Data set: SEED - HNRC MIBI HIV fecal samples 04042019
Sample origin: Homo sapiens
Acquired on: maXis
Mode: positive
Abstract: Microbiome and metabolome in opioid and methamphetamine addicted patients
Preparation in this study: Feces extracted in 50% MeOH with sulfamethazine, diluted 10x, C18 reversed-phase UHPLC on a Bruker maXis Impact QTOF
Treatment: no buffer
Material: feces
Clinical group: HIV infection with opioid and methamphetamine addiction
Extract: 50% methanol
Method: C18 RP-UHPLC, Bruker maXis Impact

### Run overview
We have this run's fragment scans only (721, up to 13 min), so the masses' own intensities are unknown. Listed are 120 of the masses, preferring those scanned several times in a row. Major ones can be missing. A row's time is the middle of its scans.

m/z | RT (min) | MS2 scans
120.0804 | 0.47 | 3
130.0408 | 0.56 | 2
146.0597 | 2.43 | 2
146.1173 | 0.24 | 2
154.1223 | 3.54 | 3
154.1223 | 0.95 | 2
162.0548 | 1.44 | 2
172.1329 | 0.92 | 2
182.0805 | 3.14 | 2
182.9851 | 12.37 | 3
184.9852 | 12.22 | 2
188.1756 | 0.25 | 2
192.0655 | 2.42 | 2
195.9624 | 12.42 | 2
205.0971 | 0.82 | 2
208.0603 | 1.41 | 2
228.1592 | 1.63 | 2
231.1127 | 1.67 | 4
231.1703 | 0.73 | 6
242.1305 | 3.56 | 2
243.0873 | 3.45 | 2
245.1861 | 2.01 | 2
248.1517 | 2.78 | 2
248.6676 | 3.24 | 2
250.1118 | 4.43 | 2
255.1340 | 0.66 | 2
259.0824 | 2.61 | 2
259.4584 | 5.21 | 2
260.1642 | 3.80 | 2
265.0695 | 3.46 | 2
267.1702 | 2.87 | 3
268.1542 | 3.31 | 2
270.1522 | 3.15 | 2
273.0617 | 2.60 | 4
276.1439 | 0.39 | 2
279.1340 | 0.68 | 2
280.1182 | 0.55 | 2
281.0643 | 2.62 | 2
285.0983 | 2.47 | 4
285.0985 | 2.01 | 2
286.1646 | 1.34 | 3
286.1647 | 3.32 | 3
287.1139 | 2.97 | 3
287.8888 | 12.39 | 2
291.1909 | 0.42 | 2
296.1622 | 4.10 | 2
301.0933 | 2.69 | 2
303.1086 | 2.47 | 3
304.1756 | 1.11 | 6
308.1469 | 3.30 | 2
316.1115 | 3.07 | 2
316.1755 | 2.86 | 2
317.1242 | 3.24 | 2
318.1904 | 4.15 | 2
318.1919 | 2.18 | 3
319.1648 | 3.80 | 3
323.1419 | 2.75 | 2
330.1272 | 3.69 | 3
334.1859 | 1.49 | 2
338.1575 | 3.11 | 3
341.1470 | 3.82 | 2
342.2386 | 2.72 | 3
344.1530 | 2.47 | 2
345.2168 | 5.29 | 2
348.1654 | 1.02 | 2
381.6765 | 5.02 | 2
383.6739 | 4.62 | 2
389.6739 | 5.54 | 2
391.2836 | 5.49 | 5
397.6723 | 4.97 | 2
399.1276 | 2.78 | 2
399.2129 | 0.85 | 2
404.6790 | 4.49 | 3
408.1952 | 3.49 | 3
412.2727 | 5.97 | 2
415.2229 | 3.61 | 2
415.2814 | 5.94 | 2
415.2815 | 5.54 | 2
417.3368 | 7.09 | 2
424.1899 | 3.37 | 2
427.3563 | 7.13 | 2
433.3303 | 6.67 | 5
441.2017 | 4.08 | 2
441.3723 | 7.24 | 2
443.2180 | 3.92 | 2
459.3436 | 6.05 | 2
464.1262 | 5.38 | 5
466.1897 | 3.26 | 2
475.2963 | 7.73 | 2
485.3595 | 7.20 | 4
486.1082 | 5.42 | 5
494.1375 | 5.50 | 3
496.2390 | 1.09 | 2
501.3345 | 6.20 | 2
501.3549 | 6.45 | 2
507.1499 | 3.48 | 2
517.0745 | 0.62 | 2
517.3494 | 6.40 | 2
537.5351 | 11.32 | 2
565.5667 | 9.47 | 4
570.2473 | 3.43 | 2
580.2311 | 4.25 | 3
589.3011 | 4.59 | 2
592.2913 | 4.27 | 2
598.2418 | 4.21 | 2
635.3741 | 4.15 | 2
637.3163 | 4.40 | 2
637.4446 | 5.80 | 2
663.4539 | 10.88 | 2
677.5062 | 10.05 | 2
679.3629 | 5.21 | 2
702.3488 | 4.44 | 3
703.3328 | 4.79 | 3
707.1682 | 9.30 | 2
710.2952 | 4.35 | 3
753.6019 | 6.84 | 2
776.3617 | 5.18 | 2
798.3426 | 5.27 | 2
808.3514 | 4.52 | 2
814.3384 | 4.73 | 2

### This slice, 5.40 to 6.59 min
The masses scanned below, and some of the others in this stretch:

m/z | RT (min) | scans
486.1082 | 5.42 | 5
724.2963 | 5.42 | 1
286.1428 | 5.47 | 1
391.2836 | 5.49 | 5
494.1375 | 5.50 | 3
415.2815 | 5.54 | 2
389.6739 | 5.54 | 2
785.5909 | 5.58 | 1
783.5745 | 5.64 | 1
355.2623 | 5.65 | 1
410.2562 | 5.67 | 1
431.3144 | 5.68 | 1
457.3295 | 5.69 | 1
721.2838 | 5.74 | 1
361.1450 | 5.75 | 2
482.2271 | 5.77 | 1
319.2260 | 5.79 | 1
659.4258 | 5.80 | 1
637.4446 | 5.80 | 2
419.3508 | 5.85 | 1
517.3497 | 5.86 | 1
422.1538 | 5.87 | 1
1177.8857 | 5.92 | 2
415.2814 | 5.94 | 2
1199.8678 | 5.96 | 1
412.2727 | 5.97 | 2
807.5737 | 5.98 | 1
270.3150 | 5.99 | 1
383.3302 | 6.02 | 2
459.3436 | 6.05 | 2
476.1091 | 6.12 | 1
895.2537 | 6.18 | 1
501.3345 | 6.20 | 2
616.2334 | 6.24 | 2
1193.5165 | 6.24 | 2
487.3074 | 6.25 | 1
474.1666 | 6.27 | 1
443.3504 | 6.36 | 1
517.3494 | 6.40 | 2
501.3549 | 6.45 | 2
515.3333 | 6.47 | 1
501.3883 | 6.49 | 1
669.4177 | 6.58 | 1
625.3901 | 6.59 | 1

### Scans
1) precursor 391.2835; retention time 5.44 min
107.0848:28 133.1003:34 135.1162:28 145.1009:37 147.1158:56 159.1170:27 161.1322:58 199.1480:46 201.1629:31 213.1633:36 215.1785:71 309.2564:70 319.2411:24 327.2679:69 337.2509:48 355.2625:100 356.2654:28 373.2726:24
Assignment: Fragments: 355.2625 C24H35O2+, 327.2679 C23H35O+, 309.2564 C23H33+, 215.1785 C16H23+, 161.1322 C12H17+, 147.1158 C11H15+. Neutral formula C24H38O4 ([M+H]+); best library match 12-Ketolithocholic acid, SMILES CC(CCC(=O)O)C1CCC2C3CCC4CC(O)CCC4(C)C3CC(=O)C12C. (Steroids and steroid derivatives)

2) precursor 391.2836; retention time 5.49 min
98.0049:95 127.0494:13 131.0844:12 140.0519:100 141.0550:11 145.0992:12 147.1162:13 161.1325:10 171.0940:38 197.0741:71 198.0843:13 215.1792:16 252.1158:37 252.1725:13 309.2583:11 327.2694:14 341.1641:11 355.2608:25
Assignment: Mass differences fit 2 H2O to 355.2608. The ion is C24H39O4+. A better scan would help confirm this. Much of the strong signal is not assigned to this ion.

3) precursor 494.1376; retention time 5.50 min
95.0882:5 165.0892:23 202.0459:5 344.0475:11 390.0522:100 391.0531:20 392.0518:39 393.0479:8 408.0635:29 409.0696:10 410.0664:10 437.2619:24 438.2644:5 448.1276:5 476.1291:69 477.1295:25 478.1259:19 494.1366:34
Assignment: Formula candidates: C22H25FN3O7S+, score 0.10.

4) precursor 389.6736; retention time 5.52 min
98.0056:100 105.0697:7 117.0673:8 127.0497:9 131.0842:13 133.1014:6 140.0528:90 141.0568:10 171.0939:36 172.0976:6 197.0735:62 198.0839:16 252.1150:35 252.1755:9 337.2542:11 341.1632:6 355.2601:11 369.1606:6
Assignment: Small ions: 133.1014 C10H13+, 131.0842 C10H11+, 127.0497 C5H7N2O2+, 105.0697 C8H9+.

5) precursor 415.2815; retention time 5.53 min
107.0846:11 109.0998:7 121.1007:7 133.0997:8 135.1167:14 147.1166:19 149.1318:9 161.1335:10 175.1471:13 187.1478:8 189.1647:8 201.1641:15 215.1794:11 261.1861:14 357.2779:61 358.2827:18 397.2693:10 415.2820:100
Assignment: Fragments: 357.2779 C24H37O2+, 147.1166 C11H15+. C24H40O4, [M+Na]+: ChenoDeoxyCholic acid or an isomer (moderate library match). CC(CCC(=O)O)C1CCC2C3C(O)CC4CC(O)CCC4(C)C3CCC12C Ambiguous: Isodeoxycholic acid (CC(CCC(=O)O)C1CCC2C3C(O)CC4CCCCC4(C)C3CC(O)C12C) fits too.

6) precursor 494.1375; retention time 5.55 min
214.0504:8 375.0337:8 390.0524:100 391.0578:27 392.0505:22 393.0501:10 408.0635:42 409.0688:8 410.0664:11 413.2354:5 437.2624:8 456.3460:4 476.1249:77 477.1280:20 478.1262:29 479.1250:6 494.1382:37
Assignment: Fragment formulas: 476.1249 C23H16F2N7O3+, 408.0635 C18H8F2N7O3+. Formula only (level 4): ion C23H18F2N7O4+; adduct uncertain.

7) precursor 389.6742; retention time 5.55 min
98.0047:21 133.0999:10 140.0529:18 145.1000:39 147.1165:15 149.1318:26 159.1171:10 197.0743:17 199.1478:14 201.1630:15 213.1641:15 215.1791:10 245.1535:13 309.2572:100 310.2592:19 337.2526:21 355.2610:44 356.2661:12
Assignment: Small ions: 149.1318 C11H17+, 147.1165 C11H15+, 145.1000 C11H13+, 133.0999 C10H13+.

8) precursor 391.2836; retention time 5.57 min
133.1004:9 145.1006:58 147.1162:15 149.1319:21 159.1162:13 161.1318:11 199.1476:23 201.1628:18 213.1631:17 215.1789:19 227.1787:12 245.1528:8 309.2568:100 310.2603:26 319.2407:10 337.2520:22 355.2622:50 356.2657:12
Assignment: Peaks explained: 309.2568 C23H33+, 145.1006 C11H13+. Level 2: 12-Ketolithocholic acid | C24H38O4 | [M+H]+ | CC(CCC(=O)O)C1CCC2C3CCC4CC(O)CCC4(C)C3CC(=O)C12C

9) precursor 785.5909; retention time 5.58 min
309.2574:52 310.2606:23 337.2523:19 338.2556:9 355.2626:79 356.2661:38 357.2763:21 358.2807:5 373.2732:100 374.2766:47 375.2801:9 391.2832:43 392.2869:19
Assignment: Comes out with scan 5, and together they fit one molecule, C24H40O4, as [M+Na]+ there and [2M+H]+ here. The ion is then C48H81O8+.

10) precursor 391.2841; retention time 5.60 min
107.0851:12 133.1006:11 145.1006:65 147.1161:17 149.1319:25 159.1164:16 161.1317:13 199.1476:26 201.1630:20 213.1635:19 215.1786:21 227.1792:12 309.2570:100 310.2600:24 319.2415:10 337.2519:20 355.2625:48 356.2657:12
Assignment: Assigned ions: 355.2625 C24H35O2+, 309.2570 C23H33+, 145.1006 C11H13+. [M+H]+, C24H38O4, CC(CCC(=O)O)C1CCC2C3CCC4CC(O)CCC4(C)C3CC(=O)C12C, 12-Ketolithocholic acid [level 2]. Belongs to Lipids and lipid-like molecules > Steroids and steroid derivatives.

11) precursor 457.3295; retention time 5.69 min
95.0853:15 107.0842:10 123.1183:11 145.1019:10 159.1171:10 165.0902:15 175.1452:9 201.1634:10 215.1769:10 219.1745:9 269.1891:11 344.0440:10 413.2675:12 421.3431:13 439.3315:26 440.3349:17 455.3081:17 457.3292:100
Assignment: Best ion formula, uncertain: C29H45O4+. A better scan would help confirm this.

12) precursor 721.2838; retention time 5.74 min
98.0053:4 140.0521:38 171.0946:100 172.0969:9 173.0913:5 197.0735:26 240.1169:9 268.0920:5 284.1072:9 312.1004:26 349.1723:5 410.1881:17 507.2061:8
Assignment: Assigned product ions: 197.0735 C9H13N2OS+, 173.0913 C7H13N2O3+, 171.0946 C8H15N2S+, 140.0521 C7H10NS+, 98.0053 C4H4NS+. [M+H]+ of C36H44N6O6S2, probably CC(C)c1nc(CN(C)C(=O)NC(CC(=O)O)C(=O)NC(CCC(Cc2ccccc2)NC(=O)OCc2cncs2)Cc2ccccc2)cs1. Confidence 0.77. Likely class: Carboxylic acids and derivatives.
Possible structures for C36H44N6O6S2 [M+H]+ (probability): CC(C)c1nc(CN(C)C(=O)NC(CC(=O)O)C(=O)NC(CCC(Cc2ccccc2)NC(=O)OCc2cncs2)Cc2ccccc2)cs1, p=0.77 | not listed, p=0.23

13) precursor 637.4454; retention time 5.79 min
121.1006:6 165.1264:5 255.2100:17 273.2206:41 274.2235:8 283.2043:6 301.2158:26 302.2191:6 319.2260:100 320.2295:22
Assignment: Assigned ions: 319.2260 C20H31O3+, 301.2158 C20H29O2+, 283.2043 C20H27O+, 273.2206 C19H29O+, 255.2100 C19H27+, 121.1006 C9H13+. The ion is C40H61O6+. Confidence 1.00.

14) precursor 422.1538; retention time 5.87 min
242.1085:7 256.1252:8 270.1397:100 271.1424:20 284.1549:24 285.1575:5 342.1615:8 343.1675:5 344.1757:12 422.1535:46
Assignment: Assigned product ions: 344.1757 C19H23FN3O2+, 284.1549 C17H19FN3+, 270.1397 C16H17FN3+, 242.1085 C14H13FN3+. [M+H]+ of C20H24FN3O4S; a weak lead is CC(C)c1nc(N(C)S(C)(=O)=O)nc(-c2ccc(F)cc2)c1C=CC1OCCO1 or something close to it. Confidence 0.52.

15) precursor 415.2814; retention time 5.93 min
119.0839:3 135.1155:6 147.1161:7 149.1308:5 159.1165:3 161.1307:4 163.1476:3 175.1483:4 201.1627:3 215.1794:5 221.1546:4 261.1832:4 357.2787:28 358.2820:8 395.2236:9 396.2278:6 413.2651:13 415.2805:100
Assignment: Fragment formulas: 357.2787 C24H37O2+, 215.1794 C16H23+, 147.1161 C11H15+, 135.1155 C10H15+. Deoxycholic acid, CC(CCC(=O)O)C1CCC2C3CCC4CC(O)CCC4(C)C3CC(O)C12C or a close isomer (C24H40O4, [M+Na]+). Confidence 0.94. Likely class: Steroids and steroid derivatives.
Possible structures for C24H40O4 [M+Na]+ (probability): Deoxycholic acid, CC(CCC(=O)O)C1CCC2C3CCC4CC(O)CCC4(C)C3CC(O)C12C, p=0.45 | CC(CCC(=O)O)C1CCC2C3CCC4CC(O)CCC4(C)C3C(O)CC12C, p=0.06 | ChenoDeoxyCholic acid, CC(CCC(=O)O)C1CCC2C3C(O)CC4CC(O)CCC4(C)C3CCC12C, p=0.05 | CC(CCC(=O)O)C1CC(O)C2C3CCC4CC(O)CCC4(C)C3CCC12C, p=0.03 | Avideoxycholic acid, CC(CCC(=O)O)C1C(O)CC2C3CCC4CC(O)CCC4(C)C3CCC21C, p=0.03 | not listed, p=0.38

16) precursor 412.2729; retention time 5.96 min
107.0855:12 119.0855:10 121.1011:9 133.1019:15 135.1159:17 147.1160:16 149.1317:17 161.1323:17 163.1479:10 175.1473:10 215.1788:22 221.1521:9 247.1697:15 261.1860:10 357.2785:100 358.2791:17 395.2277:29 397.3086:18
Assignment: Small ions: 161.1323 C12H17+, 149.1317 C11H17+, 147.1160 C11H15+, 135.1159 C10H15+, 107.0855 C8H11+.

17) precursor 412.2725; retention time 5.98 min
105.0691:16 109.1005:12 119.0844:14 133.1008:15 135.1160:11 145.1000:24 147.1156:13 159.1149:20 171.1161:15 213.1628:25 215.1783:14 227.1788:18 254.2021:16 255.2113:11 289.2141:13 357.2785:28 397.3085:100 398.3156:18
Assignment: Small ions: 171.1161 C13H15+, 145.1000 C11H13+, 133.1008 C10H13+, 119.0844 C9H11+, 105.0691 C8H9+.

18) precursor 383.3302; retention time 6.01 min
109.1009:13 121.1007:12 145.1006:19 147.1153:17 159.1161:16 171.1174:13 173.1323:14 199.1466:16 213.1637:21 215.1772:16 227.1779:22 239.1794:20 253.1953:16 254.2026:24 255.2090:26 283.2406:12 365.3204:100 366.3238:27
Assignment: Fragment formulas: 365.3204 C27H41+, 255.2090 C19H27+, 227.1779 C17H23+, 213.1637 C16H21+. C27H43O+; most likely C27H46O3 as [M+H-2H2O]+. No structure assigned. Confidence 0.90. Likely class: Steroids and steroid derivatives.

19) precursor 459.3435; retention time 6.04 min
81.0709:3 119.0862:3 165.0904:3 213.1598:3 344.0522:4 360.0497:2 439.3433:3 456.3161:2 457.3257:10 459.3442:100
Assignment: Best ion formula, uncertain: C29H47O4+. A better scan would help confirm this.

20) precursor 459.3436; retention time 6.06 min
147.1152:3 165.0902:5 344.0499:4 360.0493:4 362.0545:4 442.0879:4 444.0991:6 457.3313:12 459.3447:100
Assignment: Best ion formula, uncertain: C29H47O4+. A better scan would help confirm this.

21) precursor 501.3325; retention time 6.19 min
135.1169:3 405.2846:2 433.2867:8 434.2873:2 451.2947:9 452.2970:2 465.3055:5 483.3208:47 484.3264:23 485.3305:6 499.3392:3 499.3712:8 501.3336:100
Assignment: Mass differences fit H2O to 483.3208. Small ions: 135.1169 C10H15+.

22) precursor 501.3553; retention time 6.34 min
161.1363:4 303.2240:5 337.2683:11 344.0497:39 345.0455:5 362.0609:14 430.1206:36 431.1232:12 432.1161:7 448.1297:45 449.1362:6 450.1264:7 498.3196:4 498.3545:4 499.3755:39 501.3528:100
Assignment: Best ion formula, uncertain: C29H50NaO5+. This ion alone may not settle the call. Much of the strong signal is not assigned to this ion.

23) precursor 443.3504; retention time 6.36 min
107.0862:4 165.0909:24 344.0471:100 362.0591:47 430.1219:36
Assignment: Best ion formula, uncertain: C29H47O3+. Much of the strong signal is not assigned to this ion.

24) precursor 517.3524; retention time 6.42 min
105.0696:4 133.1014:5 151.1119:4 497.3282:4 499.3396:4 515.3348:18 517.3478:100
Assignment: Mass differences fit H2O to 499.3396. Fragments: 499.3396 C31H47O5+, 151.1119 C10H15O+, 133.1014 C10H13+, 105.0696 C8H9+. Best ion formula, uncertain: C31H49O6+.

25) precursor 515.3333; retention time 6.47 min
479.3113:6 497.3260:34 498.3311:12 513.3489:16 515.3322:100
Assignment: Mass differences fit 2 H2O to 479.3113. Best ion formula, uncertain: C29H48NaO6+. A better scan would help confirm this.

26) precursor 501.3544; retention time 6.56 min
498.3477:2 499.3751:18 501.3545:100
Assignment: The ion is C29H50NaO5+. This ion alone may not settle the call.

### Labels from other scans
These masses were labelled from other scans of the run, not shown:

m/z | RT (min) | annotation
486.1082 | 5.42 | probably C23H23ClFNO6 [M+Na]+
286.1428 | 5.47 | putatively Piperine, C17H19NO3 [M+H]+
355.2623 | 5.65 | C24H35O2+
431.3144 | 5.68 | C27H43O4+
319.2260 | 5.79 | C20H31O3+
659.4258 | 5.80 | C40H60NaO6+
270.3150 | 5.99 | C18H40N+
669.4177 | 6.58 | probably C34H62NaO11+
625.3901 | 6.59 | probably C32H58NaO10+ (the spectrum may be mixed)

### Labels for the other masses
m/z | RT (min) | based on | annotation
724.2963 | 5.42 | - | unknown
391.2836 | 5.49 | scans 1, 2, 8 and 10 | putatively 12-Ketolithocholic acid, C24H38O4 [M+H]+
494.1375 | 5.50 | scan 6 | C23H18F2N7O4+
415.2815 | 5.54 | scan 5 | tentatively ChenoDeoxyCholic acid or an isomer, C24H40O4 [M+Na]+
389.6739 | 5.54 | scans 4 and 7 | unknown
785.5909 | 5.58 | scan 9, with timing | probably [2M+H]+ of the molecule that gives 415.2815 (tentatively ChenoDeoxyCholic acid or an isomer)
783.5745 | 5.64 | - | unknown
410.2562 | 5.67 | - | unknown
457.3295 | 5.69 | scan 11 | tentatively C29H45O4+
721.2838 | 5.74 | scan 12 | likely CC(C)c1nc(CN(C)C(=O)NC(CC(=O)O)C(=O)NC(CCC(Cc2ccccc2)NC(=O)OCc2cncs2)Cc2ccccc2)cs1, C36H44N6O6S2 [M+H]+
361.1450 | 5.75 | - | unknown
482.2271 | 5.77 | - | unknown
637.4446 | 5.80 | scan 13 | C40H61O6+
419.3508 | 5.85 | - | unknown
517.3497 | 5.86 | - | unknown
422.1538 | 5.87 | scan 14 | tentatively CC(C)c1nc(N(C)S(C)(=O)=O)nc(-c2ccc(F)cc2)c1C=CC1OCCO1 or an isomer, C20H24FN3O4S [M+H]+
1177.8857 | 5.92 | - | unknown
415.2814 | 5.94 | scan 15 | Deoxycholic acid or an isomer, C24H40O4 [M+Na]+
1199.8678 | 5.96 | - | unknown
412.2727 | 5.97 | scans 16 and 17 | unknown
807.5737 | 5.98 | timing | probably [2M+Na]+ of the molecule that gives 415.2814 (Deoxycholic acid or an isomer)
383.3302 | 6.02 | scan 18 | probably C27H46O3 [M+H-2H2O]+
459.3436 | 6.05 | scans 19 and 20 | tentatively C29H47O4+
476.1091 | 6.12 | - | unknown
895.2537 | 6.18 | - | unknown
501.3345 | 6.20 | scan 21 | unknown
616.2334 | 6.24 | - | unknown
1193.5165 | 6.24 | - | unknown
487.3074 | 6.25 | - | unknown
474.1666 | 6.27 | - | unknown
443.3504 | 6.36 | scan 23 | tentatively C29H47O3+ (the spectrum may be mixed)
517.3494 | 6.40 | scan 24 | tentatively C31H49O6+
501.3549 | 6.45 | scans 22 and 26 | tentatively C29H50NaO5+ (the spectrum may be mixed)
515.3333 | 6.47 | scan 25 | tentatively C29H48NaO6+
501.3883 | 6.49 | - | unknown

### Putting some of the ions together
- At 5.54 min, 2 masses probably come from one molecule, tentatively ChenoDeoxyCholic acid or an isomer (C24H40O4): 415.2815 [M+Na]+ and 785.5909 [2M+H]+.
- At 5.94 min, 2 masses probably come from one molecule, Deoxycholic acid or an isomer (C24H40O4): 415.2814 [M+Na]+ and 807.5737 [2M+Na]+.